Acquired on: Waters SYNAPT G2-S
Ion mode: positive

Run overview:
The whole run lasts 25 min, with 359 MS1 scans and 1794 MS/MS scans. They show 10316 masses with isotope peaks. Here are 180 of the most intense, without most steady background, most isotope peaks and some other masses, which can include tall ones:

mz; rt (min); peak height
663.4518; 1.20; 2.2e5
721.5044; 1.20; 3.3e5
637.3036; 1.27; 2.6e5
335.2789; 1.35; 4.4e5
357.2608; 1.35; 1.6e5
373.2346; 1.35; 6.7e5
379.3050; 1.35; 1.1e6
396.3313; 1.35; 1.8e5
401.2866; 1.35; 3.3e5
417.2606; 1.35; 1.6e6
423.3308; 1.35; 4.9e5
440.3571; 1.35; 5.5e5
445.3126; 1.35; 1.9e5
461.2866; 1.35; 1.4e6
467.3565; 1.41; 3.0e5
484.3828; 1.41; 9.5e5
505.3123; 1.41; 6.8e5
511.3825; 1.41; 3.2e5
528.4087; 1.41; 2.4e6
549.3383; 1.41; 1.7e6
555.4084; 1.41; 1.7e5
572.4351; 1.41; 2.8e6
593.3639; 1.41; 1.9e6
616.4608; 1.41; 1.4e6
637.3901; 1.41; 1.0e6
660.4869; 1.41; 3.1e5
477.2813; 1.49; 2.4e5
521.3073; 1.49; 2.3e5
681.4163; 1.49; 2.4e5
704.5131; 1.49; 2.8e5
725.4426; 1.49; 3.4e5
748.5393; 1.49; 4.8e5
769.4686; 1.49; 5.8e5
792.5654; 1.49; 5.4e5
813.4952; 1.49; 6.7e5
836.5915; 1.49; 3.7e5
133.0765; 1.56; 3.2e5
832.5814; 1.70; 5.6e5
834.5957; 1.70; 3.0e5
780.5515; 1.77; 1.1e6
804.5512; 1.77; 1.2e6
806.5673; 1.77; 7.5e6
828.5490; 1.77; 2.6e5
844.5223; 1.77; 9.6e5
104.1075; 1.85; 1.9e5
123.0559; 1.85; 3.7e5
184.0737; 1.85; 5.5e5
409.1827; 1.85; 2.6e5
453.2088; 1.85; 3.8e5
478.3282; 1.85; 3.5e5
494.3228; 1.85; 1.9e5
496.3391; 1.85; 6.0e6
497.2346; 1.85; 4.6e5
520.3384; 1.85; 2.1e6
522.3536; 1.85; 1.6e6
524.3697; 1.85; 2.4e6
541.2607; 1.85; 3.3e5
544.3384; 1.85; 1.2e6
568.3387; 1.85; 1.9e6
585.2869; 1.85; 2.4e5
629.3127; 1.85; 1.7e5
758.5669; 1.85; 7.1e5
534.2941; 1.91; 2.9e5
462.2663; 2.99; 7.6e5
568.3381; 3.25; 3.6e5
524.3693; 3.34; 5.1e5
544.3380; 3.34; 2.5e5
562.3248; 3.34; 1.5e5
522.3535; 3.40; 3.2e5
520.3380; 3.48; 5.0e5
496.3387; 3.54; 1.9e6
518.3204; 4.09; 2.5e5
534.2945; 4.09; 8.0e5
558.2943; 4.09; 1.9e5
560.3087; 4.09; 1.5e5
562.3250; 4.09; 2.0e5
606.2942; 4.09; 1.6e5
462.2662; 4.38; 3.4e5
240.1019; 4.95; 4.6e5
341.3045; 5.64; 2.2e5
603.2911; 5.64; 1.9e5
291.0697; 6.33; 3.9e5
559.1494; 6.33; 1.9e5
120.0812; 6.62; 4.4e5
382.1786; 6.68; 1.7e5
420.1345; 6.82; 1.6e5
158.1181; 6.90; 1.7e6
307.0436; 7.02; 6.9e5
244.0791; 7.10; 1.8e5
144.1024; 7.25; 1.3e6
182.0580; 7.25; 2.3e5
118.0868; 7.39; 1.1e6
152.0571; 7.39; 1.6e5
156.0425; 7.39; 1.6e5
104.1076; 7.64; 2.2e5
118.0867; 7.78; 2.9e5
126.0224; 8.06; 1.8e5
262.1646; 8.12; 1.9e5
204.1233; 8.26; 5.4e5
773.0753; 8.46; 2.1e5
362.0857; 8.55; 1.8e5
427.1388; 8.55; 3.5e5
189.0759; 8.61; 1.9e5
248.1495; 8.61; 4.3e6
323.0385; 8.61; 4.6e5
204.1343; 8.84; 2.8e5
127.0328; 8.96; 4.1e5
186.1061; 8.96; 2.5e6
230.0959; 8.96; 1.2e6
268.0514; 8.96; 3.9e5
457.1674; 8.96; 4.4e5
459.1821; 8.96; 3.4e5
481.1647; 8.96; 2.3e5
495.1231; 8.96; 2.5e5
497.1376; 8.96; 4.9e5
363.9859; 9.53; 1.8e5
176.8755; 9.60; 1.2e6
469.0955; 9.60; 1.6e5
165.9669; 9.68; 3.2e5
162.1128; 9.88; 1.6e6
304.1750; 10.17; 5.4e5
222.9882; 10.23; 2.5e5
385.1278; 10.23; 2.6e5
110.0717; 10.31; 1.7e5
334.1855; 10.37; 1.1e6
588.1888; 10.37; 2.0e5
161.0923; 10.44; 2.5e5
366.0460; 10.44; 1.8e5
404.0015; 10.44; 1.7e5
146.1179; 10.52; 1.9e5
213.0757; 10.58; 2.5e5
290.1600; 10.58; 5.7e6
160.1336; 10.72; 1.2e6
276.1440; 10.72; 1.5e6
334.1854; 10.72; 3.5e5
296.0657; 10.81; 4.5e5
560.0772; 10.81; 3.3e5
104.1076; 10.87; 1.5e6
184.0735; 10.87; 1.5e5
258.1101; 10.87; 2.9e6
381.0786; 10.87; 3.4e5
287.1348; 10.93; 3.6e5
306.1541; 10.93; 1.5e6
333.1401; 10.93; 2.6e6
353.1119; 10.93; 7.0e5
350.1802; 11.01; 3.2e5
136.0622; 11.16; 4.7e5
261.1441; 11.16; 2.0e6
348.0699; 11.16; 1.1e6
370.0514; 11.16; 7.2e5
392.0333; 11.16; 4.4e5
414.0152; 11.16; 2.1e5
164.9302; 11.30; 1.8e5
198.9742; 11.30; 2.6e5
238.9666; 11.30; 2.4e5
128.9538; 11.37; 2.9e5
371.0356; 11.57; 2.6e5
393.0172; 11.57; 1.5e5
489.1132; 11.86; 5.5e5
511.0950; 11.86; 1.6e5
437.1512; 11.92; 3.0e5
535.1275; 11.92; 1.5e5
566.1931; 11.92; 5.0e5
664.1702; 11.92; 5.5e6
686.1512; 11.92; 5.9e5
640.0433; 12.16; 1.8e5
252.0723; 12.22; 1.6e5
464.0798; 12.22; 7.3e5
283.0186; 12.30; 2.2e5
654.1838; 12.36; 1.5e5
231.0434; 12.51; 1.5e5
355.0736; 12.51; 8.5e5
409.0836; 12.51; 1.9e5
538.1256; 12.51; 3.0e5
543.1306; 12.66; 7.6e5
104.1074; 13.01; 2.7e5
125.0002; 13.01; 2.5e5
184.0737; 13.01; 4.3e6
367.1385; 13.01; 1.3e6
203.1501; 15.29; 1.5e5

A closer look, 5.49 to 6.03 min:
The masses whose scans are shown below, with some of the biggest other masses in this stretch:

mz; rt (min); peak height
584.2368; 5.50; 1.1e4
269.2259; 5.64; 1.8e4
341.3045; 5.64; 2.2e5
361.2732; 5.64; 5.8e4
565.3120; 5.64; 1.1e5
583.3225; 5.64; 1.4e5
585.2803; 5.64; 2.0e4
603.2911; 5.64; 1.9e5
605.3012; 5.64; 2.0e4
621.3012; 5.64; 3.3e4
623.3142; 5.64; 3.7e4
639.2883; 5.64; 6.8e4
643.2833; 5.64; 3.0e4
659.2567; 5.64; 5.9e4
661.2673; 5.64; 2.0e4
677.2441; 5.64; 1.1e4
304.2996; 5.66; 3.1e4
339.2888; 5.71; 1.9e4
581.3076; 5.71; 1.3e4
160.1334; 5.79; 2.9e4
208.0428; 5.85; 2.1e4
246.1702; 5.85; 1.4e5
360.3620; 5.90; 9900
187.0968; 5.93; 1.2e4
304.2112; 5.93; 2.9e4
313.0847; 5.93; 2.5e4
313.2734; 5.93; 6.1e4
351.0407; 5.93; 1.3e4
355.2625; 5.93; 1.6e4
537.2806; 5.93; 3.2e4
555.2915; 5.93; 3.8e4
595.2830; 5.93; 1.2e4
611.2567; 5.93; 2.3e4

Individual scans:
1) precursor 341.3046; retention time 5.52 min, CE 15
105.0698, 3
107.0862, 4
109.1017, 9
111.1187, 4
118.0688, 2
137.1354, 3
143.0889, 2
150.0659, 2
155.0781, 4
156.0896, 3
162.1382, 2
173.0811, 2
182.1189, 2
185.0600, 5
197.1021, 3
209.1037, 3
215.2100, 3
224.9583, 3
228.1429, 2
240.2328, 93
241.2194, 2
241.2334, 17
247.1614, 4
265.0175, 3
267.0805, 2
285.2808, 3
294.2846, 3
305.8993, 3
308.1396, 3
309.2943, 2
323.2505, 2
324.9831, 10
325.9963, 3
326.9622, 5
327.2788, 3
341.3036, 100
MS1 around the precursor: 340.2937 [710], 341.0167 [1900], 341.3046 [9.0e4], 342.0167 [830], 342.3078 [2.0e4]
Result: Ion formula probably C21H41O3+. The call may need more than this one scan.

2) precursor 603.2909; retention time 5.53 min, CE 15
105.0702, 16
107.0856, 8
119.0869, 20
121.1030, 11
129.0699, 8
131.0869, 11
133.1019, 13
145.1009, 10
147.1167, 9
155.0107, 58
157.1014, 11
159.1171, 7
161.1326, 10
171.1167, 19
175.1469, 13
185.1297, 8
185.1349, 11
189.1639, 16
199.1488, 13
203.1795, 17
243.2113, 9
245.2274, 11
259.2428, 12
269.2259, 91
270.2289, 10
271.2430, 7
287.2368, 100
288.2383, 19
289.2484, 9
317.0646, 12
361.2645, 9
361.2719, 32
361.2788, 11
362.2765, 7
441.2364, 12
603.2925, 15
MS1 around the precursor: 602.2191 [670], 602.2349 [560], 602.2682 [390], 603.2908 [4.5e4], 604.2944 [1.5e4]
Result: Ion formula probably C29H48O11P+.
Annotated peaks: 105.0702 C8H9+ | 107.0856 C8H11+ | 119.0869 C9H11+ | 129.0699 C10H9+ | 131.0869 C10H11+ | 133.1019 C10H13+ | 145.1009 C11H13+ | 147.1167 C11H15+ | 155.0107 C3H8O5P+ | 157.1014 C12H13+ | 159.1171 C12H15+ | 161.1326 C12H17+ | 171.1167 C13H15+ | 189.1639 C14H21+ | 199.1488 C15H19+ | 203.1795 C15H23+ | 243.2113 C18H27+ | 245.2274 C18H29+ | 259.2428 C19H31+ | 271.2430 C20H31+ | 287.2368 C20H31O+ | 317.0646 C9H18O10P+ | 603.2925 C29H48O11P+ (precursor)

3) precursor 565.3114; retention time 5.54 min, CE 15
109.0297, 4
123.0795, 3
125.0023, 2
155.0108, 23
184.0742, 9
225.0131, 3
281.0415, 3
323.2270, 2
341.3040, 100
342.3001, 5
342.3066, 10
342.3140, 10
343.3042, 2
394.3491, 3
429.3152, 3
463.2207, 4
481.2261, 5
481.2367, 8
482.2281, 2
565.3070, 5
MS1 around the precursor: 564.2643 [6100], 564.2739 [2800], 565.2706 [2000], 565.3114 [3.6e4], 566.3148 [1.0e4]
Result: Ion formula probably C27H50O10P+. This ion alone may not settle the call.

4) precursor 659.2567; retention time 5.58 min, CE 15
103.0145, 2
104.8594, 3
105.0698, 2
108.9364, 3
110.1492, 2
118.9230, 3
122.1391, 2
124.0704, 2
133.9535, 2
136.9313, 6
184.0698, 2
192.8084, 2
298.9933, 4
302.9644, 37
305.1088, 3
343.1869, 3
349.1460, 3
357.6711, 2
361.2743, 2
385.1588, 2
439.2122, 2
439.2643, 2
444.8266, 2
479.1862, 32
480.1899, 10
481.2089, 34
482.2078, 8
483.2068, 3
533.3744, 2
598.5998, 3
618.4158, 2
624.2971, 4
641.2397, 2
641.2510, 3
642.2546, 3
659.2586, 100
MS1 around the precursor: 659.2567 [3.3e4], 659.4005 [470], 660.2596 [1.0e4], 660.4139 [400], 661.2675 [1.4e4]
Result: Ion formula probably C29H49KO12P+. This ion alone may not settle the call.

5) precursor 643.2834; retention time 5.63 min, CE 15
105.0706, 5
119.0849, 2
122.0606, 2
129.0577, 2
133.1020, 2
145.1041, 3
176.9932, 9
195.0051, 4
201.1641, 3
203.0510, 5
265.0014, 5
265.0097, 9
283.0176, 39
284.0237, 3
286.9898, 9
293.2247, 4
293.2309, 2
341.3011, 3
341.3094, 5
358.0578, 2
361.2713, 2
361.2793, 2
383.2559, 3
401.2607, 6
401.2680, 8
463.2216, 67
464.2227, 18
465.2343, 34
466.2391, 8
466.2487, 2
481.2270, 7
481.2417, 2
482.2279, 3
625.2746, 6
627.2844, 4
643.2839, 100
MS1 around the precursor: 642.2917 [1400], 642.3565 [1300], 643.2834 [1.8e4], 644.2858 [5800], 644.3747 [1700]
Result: Elutes with scan 4, and the two masses fit one molecule, C29H49O12P, as [M+K]+ there and [M+Na]+ here. Probably LPI 20:4, C29H49O12P, as [M+Na]+.
Annotated peaks: 105.0706 C8H9+ | 176.9932 C3H7NaO5P+ | 201.1641 C15H21+ | 265.0097 C6H11NaO8P+ | 463.2216 C23H37NaO6P+ loss of C6H12O6 | 625.2746 C29H47NaO11P+ loss of H2O | 643.2839 C29H49NaO12P+ (precursor)

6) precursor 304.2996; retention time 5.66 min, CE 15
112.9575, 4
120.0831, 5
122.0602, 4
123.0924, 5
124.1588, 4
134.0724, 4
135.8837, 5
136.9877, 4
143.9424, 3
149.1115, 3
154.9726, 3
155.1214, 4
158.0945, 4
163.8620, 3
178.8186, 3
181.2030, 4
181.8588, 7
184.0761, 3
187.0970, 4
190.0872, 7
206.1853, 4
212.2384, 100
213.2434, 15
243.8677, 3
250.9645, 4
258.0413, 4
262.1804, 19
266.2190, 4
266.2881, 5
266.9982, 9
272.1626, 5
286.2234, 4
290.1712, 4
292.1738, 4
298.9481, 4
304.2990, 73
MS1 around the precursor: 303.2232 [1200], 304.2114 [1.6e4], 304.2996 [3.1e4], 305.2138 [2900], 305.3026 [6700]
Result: Tentatively Benzododecinium, CCCCCCCCCCCC[N+](C)(C)Cc1ccccc1 or a related isomer (C21H38N, [M]+). Class: Benzene and substituted derivatives.
Annotated peaks: 212.2384 C14H30N+ loss of C7H8 | 304.2990 C21H38N+ (precursor)

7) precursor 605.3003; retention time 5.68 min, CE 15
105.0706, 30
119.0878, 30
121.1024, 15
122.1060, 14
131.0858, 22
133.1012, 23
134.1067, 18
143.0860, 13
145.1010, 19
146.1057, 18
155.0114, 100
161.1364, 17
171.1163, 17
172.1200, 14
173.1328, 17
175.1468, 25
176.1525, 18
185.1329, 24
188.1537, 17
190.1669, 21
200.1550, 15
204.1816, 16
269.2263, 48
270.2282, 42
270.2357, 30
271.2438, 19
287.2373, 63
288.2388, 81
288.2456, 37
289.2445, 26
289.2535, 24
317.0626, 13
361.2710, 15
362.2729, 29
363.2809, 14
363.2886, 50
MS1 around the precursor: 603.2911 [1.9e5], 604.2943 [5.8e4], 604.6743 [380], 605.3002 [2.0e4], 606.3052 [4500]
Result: Low-mass fragments fit 173.1328 C13H17+, 145.1010 C11H13+, 143.0860 C11H11+, 133.1012 C10H13+, 131.0858 C10H11+, 105.0706 C8H9+. Formula: undetermined. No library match.

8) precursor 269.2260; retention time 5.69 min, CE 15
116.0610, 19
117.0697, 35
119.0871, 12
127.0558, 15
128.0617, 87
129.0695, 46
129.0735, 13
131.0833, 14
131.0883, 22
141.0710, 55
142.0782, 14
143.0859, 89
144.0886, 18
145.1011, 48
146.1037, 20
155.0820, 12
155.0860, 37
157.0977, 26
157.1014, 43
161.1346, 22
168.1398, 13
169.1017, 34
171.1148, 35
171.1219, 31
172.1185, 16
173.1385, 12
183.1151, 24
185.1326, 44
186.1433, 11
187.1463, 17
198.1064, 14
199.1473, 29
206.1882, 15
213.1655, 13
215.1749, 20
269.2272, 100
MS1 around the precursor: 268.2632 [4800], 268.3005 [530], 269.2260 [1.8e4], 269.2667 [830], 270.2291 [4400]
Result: Ion formula probably C20H29+. The call may need more than this one scan.
Annotated peaks: 117.0697 C9H9+ loss of C11H20 | 128.0617 C10H8+• | 129.0695 C10H9+ loss of C10H20 | 141.0710 C11H9+ loss of C9H20 | 142.0782 C11H10+• | 143.0859 C11H11+ loss of C9H18 | 145.1011 C11H13+ loss of C9H16 | 155.0860 C12H11+ loss of C8H18 | 157.1014 C12H13+ loss of C8H16 | 169.1017 C13H13+ loss of C7H16 | 185.1326 C14H17+ loss of C6H12 | 213.1655 C16H21+ loss of C4H8 | 269.2272 C20H29+ (precursor)

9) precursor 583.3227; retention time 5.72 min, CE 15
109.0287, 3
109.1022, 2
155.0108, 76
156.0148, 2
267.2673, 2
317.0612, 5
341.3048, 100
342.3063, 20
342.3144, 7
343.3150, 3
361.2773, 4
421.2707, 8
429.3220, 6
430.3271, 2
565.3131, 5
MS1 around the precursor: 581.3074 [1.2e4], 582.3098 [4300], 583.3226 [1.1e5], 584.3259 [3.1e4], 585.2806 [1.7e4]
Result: Tentatively the lipid LPI 18:0 (C27H53O12P, [M+H-H2O]+).
Annotated peaks: 155.0108 C3H8O5P+ | 341.3048 C21H41O3+ | 421.2707 C21H42O6P+ loss of C6H10O5 | 429.3220 C24H45O6+ loss of C3H7O5P | 565.3131 C27H50O10P+ loss of H2O

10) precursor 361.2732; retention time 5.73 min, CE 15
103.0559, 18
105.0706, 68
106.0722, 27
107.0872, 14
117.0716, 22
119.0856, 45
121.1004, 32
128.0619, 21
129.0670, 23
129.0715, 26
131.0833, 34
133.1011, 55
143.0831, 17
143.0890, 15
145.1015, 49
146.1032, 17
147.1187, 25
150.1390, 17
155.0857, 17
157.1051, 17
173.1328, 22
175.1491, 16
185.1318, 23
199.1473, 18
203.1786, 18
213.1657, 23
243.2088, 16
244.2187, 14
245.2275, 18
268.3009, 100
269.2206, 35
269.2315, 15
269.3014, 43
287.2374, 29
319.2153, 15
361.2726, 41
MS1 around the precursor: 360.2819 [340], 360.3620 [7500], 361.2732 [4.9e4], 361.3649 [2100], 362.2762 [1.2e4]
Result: Ion formula probably C23H37O3+. A better scan would help confirm this.

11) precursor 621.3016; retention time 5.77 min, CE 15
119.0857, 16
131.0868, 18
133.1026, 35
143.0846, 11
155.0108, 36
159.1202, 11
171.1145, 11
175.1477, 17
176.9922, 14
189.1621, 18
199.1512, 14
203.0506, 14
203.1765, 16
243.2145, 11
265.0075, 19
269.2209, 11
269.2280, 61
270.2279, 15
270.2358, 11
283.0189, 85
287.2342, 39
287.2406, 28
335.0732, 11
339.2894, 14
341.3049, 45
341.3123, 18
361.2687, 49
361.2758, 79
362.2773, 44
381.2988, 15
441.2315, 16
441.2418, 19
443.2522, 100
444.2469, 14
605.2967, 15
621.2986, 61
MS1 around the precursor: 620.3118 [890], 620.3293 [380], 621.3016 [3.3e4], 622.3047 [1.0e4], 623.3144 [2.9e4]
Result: Appears at about the same time as scan 5, and the two masses fit one molecule, C29H49O12P, as [M+Na]+ there and [M+H]+ here. Going by this scan only: Mass differences fit C6H12O6 to 441.2418. Low-mass fragments fit 119.0857 C9H11+. Formula: undetermined. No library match.

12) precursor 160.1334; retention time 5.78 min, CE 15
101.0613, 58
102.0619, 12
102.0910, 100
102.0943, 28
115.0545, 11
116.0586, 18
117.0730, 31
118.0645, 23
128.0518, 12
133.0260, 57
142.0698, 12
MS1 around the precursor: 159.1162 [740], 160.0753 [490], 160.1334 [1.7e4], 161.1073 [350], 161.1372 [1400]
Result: Ion formula probably C8H18NO2+. Much of the strong signal is not assigned to this ion.

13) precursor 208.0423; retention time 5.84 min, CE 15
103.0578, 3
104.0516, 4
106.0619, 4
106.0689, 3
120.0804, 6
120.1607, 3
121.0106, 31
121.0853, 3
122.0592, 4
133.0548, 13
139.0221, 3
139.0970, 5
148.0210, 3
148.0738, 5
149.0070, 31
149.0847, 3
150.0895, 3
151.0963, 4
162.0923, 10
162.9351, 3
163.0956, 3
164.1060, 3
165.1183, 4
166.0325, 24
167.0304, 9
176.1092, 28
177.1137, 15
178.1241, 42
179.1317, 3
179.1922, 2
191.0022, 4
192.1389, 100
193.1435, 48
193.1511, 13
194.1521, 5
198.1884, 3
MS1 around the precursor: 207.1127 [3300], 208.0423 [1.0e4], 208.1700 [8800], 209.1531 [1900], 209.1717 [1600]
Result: Ion formula probably C10H10NO2S+. The call may need more than this one scan. Much of the strong signal is not assigned to this ion. The spectrum may be mixed.

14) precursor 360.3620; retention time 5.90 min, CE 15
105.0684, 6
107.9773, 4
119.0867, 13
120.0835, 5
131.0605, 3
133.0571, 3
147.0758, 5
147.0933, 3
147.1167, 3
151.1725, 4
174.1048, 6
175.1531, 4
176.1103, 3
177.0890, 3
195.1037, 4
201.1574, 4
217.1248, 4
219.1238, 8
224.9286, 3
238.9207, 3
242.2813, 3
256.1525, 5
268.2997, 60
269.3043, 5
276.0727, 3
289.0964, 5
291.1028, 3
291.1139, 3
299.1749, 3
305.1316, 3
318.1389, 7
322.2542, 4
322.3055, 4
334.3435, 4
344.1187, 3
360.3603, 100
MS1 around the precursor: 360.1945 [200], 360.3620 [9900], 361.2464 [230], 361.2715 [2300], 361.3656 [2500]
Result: Low-mass fragments fit 147.1167 C11H15+, 131.0605 C8H7N2+, 119.0867 C9H11+. Tentative formulas, best first: C25H46N+ 0.13. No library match.

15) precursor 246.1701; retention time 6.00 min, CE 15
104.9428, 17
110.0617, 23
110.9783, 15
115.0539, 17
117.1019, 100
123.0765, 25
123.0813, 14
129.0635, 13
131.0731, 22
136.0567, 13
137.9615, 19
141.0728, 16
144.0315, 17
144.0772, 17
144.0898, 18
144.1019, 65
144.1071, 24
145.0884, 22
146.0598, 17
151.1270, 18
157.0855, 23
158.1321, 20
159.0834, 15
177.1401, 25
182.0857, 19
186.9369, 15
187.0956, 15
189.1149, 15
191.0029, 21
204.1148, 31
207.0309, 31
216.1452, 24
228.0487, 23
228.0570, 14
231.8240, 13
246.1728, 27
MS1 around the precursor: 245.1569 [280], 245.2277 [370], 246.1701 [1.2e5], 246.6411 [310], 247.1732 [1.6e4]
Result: Ion formula probably C12H24NO4+. A better scan would help confirm this. Much of the strong signal is not assigned to this ion.

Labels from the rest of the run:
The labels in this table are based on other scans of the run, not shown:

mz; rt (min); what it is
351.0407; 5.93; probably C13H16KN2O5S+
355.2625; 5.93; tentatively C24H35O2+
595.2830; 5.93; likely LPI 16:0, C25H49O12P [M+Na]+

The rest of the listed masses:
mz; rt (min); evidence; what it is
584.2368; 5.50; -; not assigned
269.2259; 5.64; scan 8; tentatively C20H29+
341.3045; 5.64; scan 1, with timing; C21H41O3+, probably an in-source fragment of the molecule that gives 583.3225 (tentatively LPI 18:0)
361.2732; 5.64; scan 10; tentatively C23H37O3+
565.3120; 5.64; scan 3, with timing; probably [M+H-2H2O]+ of the molecule that gives 583.3225 (tentatively LPI 18:0)
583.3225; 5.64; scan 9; tentatively LPI 18:0, C27H53O12P [M+H-H2O]+
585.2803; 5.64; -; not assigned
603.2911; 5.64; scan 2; tentatively C29H48O11P+
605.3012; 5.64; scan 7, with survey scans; probably an isotope peak of 603.2911
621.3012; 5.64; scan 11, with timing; probably [M+H]+ of the molecule that gives 643.2833 (likely LPI 20:4)
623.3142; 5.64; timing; probably [M+Na]+ of the molecule that gives 583.3225 (tentatively LPI 18:0)
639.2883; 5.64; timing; probably [M+K]+ of the molecule that gives 583.3225 (tentatively LPI 18:0)
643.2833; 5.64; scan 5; likely LPI 20:4, C29H49O12P [M+Na]+
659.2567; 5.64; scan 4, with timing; probably [M+K]+ of the molecule that gives 643.2833 (likely LPI 20:4)
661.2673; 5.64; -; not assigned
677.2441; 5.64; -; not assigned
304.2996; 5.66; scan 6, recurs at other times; tentatively Benzododecinium or an isomer, C21H38N [M]+, usually a lab contaminant (perhaps background, or a peak's tail)
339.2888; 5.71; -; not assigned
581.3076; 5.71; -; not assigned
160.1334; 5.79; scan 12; tentatively C8H18NO2+ (the spectrum may be mixed)
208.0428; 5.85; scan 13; tentatively C10H10NO2S+ (the spectrum may be mixed)
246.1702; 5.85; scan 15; tentatively C12H24NO4+ (the spectrum may be mixed)
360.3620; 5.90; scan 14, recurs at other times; not assigned (perhaps background, or a peak's tail)
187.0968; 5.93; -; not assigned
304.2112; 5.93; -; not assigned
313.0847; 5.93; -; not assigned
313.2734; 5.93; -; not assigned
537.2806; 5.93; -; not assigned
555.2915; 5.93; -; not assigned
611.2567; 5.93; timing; probably [M+K]+ of the molecule that gives 595.2830 (likely LPI 16:0)

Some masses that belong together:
- At 5.64 min, 3 masses probably come from one molecule, likely LPI 20:4 (C29H49O12P): 643.2833 [M+Na]+, 621.3012 [M+H]+ and 659.2567 [M+K]+.
- At 5.64 min, 5 masses probably come from one molecule, tentatively LPI 18:0 (C27H53O12P): 583.3225 [M+H-H2O]+, 623.3142 [M+Na]+, 639.2883 [M+K]+, 565.3120 [M+H-2H2O]+ and 341.3045 fragment.
- At 5.93 min, 2 masses probably come from one molecule, likely LPI 16:0 (C25H49O12P): 595.2830 [M+Na]+ and 611.2567 [M+K]+.